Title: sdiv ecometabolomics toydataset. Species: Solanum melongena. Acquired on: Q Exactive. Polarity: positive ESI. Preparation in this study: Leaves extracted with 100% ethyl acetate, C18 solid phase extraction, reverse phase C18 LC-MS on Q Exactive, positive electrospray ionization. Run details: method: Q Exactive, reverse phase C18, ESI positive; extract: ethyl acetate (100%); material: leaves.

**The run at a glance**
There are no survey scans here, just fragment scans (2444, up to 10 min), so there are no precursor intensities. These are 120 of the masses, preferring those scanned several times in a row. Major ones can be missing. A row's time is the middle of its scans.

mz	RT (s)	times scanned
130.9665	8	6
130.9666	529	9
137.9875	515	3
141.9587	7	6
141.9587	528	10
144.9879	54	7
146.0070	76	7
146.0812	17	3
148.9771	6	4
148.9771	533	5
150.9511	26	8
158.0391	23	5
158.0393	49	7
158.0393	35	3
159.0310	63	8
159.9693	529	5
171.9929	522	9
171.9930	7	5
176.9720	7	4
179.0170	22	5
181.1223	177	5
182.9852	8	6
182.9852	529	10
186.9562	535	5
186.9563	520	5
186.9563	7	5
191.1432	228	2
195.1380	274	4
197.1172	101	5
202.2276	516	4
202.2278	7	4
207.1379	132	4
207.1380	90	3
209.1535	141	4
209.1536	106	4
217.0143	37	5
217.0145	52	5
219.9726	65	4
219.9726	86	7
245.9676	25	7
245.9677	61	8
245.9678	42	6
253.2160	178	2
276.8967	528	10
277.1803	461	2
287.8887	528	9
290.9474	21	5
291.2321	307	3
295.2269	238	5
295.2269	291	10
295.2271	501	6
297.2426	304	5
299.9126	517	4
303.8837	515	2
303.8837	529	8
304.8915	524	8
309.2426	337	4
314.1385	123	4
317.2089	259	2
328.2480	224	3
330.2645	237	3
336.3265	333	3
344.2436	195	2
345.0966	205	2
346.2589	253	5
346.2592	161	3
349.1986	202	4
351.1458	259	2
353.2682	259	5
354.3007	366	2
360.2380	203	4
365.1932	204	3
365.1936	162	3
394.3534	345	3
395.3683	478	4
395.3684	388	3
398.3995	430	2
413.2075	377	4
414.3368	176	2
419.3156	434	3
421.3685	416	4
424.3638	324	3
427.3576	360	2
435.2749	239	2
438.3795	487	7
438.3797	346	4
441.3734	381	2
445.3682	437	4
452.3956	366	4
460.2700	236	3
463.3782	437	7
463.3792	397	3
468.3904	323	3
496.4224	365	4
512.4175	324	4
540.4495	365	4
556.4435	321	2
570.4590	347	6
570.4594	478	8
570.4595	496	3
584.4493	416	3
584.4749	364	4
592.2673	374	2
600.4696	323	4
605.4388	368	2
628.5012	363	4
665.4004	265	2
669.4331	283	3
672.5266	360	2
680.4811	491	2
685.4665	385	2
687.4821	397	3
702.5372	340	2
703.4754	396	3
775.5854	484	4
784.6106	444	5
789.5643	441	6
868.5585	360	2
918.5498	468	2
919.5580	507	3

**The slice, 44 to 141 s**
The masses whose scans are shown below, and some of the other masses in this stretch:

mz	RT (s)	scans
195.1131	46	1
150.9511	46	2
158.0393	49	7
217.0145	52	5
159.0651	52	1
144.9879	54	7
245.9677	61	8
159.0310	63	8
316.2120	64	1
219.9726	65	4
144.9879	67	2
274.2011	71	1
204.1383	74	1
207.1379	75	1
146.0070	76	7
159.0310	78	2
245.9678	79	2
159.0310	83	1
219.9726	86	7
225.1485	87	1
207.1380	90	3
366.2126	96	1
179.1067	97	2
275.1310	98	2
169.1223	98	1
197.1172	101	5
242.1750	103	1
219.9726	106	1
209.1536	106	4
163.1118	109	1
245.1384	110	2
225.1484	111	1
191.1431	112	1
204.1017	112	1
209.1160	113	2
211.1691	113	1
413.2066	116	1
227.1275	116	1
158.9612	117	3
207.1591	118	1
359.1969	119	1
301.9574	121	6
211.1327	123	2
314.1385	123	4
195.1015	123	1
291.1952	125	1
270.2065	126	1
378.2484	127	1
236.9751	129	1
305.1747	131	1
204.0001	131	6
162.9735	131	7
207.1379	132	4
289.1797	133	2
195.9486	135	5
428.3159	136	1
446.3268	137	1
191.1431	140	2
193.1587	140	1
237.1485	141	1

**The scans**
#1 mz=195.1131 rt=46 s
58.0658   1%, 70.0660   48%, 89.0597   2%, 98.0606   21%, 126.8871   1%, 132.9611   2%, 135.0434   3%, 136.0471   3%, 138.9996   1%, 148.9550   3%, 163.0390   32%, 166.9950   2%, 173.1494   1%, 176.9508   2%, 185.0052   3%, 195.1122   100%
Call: Ion formula probably C10H15N2O2+. Another ion of the same compound would help confirm this. Estimated probability 0.80.
Fragment ions: 195.1122: precursor; 98.0606: C5H8NO+ (loss of C5H7NO); 70.0660: C4H8N+

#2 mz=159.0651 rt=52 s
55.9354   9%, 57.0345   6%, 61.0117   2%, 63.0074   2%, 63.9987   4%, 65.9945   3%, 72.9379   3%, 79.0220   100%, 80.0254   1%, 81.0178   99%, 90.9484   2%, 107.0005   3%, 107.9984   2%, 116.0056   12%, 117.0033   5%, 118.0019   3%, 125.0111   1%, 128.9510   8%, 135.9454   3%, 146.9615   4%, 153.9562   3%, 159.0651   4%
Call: Composition C7H11O4+; not identified further. Some main peaks are unassigned, so the spectrum may be mixed.

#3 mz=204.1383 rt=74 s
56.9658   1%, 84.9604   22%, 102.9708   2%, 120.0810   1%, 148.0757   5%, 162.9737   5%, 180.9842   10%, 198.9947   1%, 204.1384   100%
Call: Reads as inorganic or metal-containing ion. Estimated probability 0.80.

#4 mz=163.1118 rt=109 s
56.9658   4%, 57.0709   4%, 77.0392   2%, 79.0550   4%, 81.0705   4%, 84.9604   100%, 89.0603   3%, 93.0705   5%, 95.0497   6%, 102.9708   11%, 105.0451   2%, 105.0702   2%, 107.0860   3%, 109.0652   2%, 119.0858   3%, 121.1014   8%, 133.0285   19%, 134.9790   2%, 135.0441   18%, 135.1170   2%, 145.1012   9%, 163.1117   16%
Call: Composition C11H15O+; not identified further. Some main peaks are unassigned, so the spectrum may be mixed.

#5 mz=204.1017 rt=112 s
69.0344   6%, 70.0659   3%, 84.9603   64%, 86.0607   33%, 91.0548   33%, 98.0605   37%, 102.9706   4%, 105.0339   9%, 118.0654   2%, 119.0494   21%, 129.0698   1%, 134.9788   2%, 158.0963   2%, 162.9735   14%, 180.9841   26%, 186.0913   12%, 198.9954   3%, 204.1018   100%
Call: Ion C12H14NO2+, likely [M+H]+ of C12H13NO2; structure open. Estimated probability 0.83.
Fragment ions: 204.1018: precursor; 186.0913: C12H12NO+ (loss of H2O); 119.0494: C8H7O+ (loss of C4H7NO); 105.0339: C7H5O+ (loss of C5H9NO); 98.0605: C5H8NO+; 91.0548: C7H7+; 86.0607: C4H8NO+; 70.0659: C4H8N+; 69.0344: C4H5O+
Ranked candidates: 1-phenacylpyrrolidin-2-one, O=C(CN1CCCC1=O)c1ccccc1 as [M+H]+ 27%; 4-(phenacylamino)butanoic acid, O=C(O)CCCNCC(=O)c1ccccc1 as [M+H-H2O]+ 4%; not listed 69%

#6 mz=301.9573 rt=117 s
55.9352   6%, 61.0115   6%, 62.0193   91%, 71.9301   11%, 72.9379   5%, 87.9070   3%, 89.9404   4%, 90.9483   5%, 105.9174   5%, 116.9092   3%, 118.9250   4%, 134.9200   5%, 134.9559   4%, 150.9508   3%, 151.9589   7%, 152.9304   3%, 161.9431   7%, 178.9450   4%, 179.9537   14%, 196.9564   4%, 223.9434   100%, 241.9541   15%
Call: Reads as inorganic or metal-containing ion. Estimated probability 0.80.

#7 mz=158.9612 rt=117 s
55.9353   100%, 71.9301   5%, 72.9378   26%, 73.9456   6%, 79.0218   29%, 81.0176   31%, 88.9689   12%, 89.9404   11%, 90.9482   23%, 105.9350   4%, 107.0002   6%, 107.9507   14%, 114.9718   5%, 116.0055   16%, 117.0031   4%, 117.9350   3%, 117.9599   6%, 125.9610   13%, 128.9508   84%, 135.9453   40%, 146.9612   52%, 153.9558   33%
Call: Reads as inorganic or metal-containing ion. Estimated probability 0.80.

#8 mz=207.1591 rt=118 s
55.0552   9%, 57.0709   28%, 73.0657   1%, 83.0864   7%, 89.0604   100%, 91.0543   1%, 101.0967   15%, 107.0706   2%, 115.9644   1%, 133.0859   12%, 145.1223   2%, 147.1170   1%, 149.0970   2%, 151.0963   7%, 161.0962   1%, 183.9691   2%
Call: C10H22O4, seen as [M+H]+; assigned to Triethylene glycol monobutyl ether, CCCCOCCOCCOCCO. Estimated probability 0.91. Likely class: Organooxygen compounds.
Fragment ions: 151.0963: C6H15O4+ (loss of C4H8); 133.0859: C6H13O3+ (loss of C4H10O); 101.0967: C6H13O+; 89.0604: C4H9O2+; 83.0864: C6H11+; 57.0709: C4H9+; 55.0552: C4H7+
Ranked candidates for C10H22O4 [M+H]+: Triethylene glycol monobutyl ether, CCCCOCCOCCOCCO 91%; not listed 9%

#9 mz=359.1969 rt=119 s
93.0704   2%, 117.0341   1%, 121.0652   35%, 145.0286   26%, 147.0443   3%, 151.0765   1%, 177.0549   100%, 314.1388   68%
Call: Formula C20H26N2O4 ([M+H]+), rings plus double bonds: 9. No structure assigned.
Fragment ions: 314.1388: C18H20NO4+ (loss of C2H7N); 177.0549: C10H9O3+; 145.0286: C9H5O2+; 121.0652: C8H9O+

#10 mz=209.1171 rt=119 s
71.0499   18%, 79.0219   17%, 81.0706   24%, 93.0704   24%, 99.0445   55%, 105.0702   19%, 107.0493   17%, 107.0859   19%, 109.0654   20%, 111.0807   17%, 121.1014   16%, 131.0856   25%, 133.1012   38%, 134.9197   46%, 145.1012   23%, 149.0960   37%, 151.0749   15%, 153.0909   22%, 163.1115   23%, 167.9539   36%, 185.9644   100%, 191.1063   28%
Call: Composition C12H17O3+; not identified further. This scan alone may not settle the call. Estimated probability 0.97.
Fragment ions: 163.1115: C11H15O+ (loss of CH2O2); 153.0909: C9H13O2+ (loss of C3H4O); 149.0960: C10H13O+ (loss of C2H4O2); 145.1012: C11H13+ (loss of CH2O2 + H2O); 133.1012: C10H13+ (loss of C2H4O3); 131.0856: C10H11+ (loss of C2H6O3); 121.1014: C9H13+ (loss of C3H4O3); 111.0807: C7H11O+ (loss of C5H6O2); 109.0654: C7H9O+; 107.0859: C8H11+; 107.0493: C7H7O+; 105.0702: C8H9+; 99.0445: C5H7O2+; 93.0704: C7H9+; 81.0706: C6H9+; 71.0499: C4H7O+

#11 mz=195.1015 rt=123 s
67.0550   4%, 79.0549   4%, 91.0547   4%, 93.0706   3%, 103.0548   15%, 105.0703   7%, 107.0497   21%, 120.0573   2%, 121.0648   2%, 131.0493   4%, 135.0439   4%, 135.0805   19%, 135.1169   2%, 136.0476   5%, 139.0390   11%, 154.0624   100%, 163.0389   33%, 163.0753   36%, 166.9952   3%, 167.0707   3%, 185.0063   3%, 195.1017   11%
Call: Ion C11H15O3+, likely [M+H]+ of C11H14O3; structure open. Estimated probability 0.93.
Fragment ions: 195.1017: precursor; 163.0753: C10H11O2+ (loss of CH4O); 154.0624: C8H10O3+•; 139.0390: C7H7O3+ (loss of C4H8); 135.0805: C9H11O+ (loss of C2H4O2); 135.0439: C8H7O2+ (loss of C3H8O); 107.0497: C7H7O+ (loss of C4H8O2); 105.0703: C8H9+ (loss of C3H6O3); 103.0548: C8H7+ (loss of C3H8O3); 79.0549: C6H7+
Ranked candidates for C11H14O3 [M+H]+: Methoxyeugenol, C=CCc1cc(OC)c(O)c(OC)c1 48%; not listed 52%

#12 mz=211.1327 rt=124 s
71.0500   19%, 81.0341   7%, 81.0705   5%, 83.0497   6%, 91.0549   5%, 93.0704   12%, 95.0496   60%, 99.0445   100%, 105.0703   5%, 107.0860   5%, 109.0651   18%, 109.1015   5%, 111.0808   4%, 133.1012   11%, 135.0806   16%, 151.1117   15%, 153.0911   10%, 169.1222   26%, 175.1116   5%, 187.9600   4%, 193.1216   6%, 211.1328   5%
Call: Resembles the [M+H-H2O]+ spectrum of 4-[(1S,2R,4S)-1,2,4-trihydroxy-2,6,6-trimethylcyclohexyl]but-3-en-2-one (CC(=O)C=CC1(O)C(C)(C)CC(O)CC1(C)O, m/z 225.1485); the precursor differs by -CH2. That gives C12H19O3+. The formula is firmer than the structure.
Fragment ions: 211.1328: precursor; 169.1222: C10H17O2+ (loss of C2H2O); 153.0911: C9H13O2+ (loss of C3H6O); 151.1117: C10H15O+ (loss of C2H4O2); 135.0806: C9H11O+ (loss of C3H8O2); 133.1012: C10H13+ (loss of C2H6O3); 109.1015: C8H13+; 109.0651: C7H9O+; 107.0860: C8H11+; 105.0703: C8H9+; 99.0445: C5H7O2+; 95.0496: C6H7O+; 93.0704: C7H9+; 91.0549: C7H7+; 83.0497: C5H7O+; 81.0705: C6H9+; 81.0341: C5H5O+; 71.0500: C4H7O+

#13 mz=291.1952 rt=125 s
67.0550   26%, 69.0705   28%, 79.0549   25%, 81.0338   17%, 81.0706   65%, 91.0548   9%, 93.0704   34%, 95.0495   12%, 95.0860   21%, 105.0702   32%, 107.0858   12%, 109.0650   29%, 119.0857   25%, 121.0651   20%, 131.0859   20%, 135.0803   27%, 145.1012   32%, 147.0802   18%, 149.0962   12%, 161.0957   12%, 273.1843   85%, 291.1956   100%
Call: Composition C18H27O3+; not identified further. Estimated probability 1.00.
Fragment ions: 291.1956: precursor; 161.0957: C11H13O+; 149.0962: C10H13O+; 147.0802: C10H11O+; 145.1012: C11H13+; 135.0803: C9H11O+; 131.0859: C10H11+; 121.0651: C8H9O+; 119.0857: C9H11+; 109.0650: C7H9O+; 107.0858: C8H11+; 105.0702: C8H9+; 95.0860: C7H11+; 95.0495: C6H7O+; 93.0704: C7H9+; 91.0548: C7H7+; 81.0706: C6H9+; 81.0338: C5H5O+; 79.0549: C6H7+; 69.0705: C5H9+; 67.0550: C5H7+

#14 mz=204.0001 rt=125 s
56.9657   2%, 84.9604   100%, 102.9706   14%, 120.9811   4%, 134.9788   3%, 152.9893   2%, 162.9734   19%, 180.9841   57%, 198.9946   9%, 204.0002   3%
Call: Reads as inorganic or metal-containing ion. Estimated probability 0.80.

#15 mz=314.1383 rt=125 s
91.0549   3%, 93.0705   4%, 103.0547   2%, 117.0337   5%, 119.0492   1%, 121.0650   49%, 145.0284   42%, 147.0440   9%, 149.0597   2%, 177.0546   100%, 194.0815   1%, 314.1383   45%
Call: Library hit: feruloyltyramine; C18H19NO4; [M+H]+; COc1cc(C=CC(=O)NCCc2ccc(O)cc2)ccc1O. Class: Benzenoids > Phenols.
Fragment ions: 314.1383: precursor; 194.0815: C10H12NO3+; 177.0546: C10H9O3+ feruloyl acylium; 149.0597: C9H9O2+; 147.0440: C9H7O2+ coumaroyl acylium; 145.0284: C9H5O2+; 121.0650: C8H9O+; 117.0337: C8H5O+; 103.0547: C8H7+; 93.0705: C7H9+; 91.0549: C7H7+ benzyl/tropylium

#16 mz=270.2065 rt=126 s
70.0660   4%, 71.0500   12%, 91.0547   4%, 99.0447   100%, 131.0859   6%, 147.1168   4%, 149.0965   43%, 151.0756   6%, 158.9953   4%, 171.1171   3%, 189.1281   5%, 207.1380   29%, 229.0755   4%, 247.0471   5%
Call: Ion formula probably C15H28NO3+. Estimated probability 0.60.
Fragment ions: 207.1380: C13H19O2+; 189.1281: C13H17O+; 131.0859: C10H11+; 99.0447: C5H7O2+; 71.0500: C4H7O+

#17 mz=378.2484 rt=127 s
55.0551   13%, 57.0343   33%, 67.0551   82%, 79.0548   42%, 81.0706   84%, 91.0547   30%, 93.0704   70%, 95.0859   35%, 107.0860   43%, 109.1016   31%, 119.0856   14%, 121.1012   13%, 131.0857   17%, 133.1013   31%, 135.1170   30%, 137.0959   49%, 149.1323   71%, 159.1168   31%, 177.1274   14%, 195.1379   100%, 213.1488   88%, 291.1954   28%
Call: Ion C18H36NO7+, likely [M+NH4]+ of C18H32O7; structure open. Estimated probability 0.96.
Fragment ions: 213.1488: C12H21O3+; 195.1379: C12H19O2+; 177.1274: C12H17O+; 159.1168: C12H15+; 149.1323: C11H17+; 137.0959: C9H13O+; 135.1170: C10H15+; 133.1013: C10H13+; 131.0857: C10H11+; 121.1012: C9H13+; 119.0856: C9H11+; 109.1016: C8H13+; 107.0860: C8H11+; 95.0859: C7H11+; 93.0704: C7H9+; 91.0547: C7H7+; 81.0706: C6H9+; 79.0548: C6H7+; 67.0551: C5H7+; 57.0343: C3H5O+; 55.0551: C4H7+

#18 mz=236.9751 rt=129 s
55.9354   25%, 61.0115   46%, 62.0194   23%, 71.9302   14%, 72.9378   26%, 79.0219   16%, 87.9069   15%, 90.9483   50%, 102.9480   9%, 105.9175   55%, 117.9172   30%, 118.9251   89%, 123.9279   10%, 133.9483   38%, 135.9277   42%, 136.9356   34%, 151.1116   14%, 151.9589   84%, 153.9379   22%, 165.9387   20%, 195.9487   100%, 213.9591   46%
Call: Reads as inorganic or metal-containing ion. Estimated probability 0.80.

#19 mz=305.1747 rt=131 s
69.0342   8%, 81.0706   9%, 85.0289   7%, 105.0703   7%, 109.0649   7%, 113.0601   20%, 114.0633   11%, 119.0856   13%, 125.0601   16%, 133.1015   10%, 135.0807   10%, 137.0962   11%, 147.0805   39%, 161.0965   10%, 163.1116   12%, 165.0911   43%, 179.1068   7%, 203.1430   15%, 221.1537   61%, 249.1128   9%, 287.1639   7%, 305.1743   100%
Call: Composition C18H25O4+; not identified further. Estimated probability 1.00.
Fragment ions: 305.1743: precursor; 249.1128: C14H17O4+ (loss of C4H8); 221.1537: C14H21O2+ (loss of C4H4O2); 203.1430: C14H19O+; 179.1068: C11H15O2+; 165.0911: C10H13O2+; 163.1116: C11H15O+; 161.0965: C11H13O+; 147.0805: C10H11O+; 137.0962: C9H13O+; 135.0807: C9H11O+; 133.1015: C10H13+; 125.0601: C7H9O2+; 119.0856: C9H11+; 113.0601: C6H9O2+; 109.0649: C7H9O+; 105.0703: C8H9+; 85.0289: C4H5O2+; 81.0706: C6H9+; 69.0342: C4H5O+

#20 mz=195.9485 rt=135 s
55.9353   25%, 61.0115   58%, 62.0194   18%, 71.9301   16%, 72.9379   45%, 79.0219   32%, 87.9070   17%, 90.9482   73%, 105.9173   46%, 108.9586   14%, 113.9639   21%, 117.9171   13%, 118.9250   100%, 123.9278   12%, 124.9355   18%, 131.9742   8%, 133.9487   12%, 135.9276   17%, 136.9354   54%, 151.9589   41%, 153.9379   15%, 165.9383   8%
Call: Reads as inorganic or metal-containing ion. Estimated probability 0.80.

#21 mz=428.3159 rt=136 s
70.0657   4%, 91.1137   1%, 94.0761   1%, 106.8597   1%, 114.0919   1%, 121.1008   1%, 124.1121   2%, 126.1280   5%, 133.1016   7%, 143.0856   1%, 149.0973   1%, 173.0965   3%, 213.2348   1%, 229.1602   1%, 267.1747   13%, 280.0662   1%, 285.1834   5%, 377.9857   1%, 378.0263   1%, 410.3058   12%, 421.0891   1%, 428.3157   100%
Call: Composition C27H42NO3+; not identified further. Estimated probability 1.00. Likely class: Steroids and steroid derivatives.
Fragment ions: 428.3157: precursor; 410.3058: C27H40NO2+ (loss of H2O); 267.1747: C19H23O+; 229.1602: C16H21O+; 173.0965: C12H13O+; 149.0973: C10H13O+; 143.0856: C11H11+; 133.1016: C10H13+; 126.1280: C8H16N+; 124.1121: C8H14N+; 121.1008: C9H13+; 114.0919: C6H12NO+; 70.0657: C4H8N+

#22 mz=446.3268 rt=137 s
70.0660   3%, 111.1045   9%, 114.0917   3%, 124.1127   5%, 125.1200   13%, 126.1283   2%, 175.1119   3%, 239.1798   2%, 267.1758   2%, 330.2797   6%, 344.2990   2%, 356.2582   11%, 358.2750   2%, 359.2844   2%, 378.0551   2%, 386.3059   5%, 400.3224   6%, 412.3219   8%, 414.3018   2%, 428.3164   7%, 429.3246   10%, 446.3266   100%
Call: Composition C27H44NO4+; not identified further. Estimated probability 1.00. Likely class: Steroids and steroid derivatives.
Fragment ions: 446.3266: precursor; 429.3246: C27H43NO3+•; 428.3164: C27H42NO3+ (loss of H2O); 414.3018: C26H40NO3+ (loss of CH4O); 400.3224: C26H42NO2+ (loss of CH2O2); 386.3059: C25H40NO2+ (loss of C2H4O2); 359.2844: C23H37NO2+•; 358.2750: C23H36NO2+ (loss of C4H8O2); 356.2582: C23H34NO2+ (loss of C4H10O2); 330.2797: C22H36NO+; 239.1798: C18H23+; 175.1119: C12H15O+; 126.1283: C8H16N+; 124.1127: C8H14N+; 114.0917: C6H12NO+; 70.0660: C4H8N+

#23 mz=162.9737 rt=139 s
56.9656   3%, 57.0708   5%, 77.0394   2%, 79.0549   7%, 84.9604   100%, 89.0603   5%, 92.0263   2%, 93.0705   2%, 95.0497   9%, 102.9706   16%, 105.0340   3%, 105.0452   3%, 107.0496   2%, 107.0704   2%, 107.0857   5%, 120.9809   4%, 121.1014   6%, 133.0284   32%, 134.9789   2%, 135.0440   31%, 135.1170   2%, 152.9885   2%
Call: Likely calcium adduct ion: CaC3H7O3S+. Estimated probability 0.60.

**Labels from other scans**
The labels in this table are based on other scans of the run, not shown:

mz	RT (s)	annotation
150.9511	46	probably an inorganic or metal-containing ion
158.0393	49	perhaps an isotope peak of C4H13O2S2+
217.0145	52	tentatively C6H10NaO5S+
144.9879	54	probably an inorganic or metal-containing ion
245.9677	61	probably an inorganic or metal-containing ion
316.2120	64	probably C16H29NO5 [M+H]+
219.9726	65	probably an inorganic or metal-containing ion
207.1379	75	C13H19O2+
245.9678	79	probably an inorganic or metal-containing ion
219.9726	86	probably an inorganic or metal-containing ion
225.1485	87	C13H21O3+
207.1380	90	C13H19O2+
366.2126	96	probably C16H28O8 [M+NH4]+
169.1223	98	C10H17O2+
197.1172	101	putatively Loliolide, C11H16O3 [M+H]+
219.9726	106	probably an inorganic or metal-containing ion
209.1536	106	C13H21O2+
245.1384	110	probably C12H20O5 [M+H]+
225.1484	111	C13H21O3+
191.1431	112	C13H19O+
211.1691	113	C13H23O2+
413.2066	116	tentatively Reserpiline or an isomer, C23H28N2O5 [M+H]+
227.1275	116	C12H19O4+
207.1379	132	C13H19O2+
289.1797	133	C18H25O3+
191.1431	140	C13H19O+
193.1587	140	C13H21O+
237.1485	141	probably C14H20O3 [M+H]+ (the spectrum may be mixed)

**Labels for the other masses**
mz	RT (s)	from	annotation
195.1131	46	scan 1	tentatively C10H15N2O2+
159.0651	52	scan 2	probably C7H11O4+ (the spectrum may be mixed)
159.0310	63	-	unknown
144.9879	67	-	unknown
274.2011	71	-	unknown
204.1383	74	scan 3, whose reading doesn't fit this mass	unknown
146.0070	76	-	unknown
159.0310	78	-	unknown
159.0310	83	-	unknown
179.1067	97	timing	probably [M+H-H2O]+ of the molecule that gives 197.1172 (putatively Loliolide)
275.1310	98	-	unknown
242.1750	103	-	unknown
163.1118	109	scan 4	probably C11H15O+ (the spectrum may be mixed)
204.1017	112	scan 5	probably C12H13NO2 [M+H]+
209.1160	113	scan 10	probably C12H17O3+
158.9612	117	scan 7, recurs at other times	probably an inorganic or metal-containing ion (perhaps background, or a peak's tail)
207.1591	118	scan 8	Triethylene glycol monobutyl ether, C10H22O4 [M+H]+, usually a lab contaminant
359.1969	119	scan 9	probably C20H26N2O4 [M+H]+
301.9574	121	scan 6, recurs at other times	probably an inorganic or metal-containing ion (perhaps background, or a peak's tail)
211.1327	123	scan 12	C12H19O3+
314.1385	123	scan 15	putatively feruloyltyramine, C18H19NO4 [M+H]+
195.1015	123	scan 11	probably C11H14O3 [M+H]+
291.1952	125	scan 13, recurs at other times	C18H27O3+ (perhaps background, or a peak's tail)
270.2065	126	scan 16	tentatively C15H28NO3+
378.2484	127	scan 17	probably C18H32O7 [M+NH4]+
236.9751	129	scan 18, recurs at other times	probably an inorganic or metal-containing ion (perhaps background, or a peak's tail)
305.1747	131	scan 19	C18H25O4+
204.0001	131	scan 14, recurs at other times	probably an inorganic or metal-containing ion (perhaps background, or a peak's tail)
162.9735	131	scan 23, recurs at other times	probably a calcium adduct ion (perhaps background, or a peak's tail)
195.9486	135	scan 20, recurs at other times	probably an inorganic or metal-containing ion (perhaps background, or a peak's tail)
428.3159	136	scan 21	C27H42NO3+
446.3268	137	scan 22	C27H44NO4+

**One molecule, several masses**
- At 101 s, 2 masses probably come from one molecule, putatively Loliolide (C11H16O3): 197.1172 [M+H]+ and 179.1067 [M+H-H2O]+.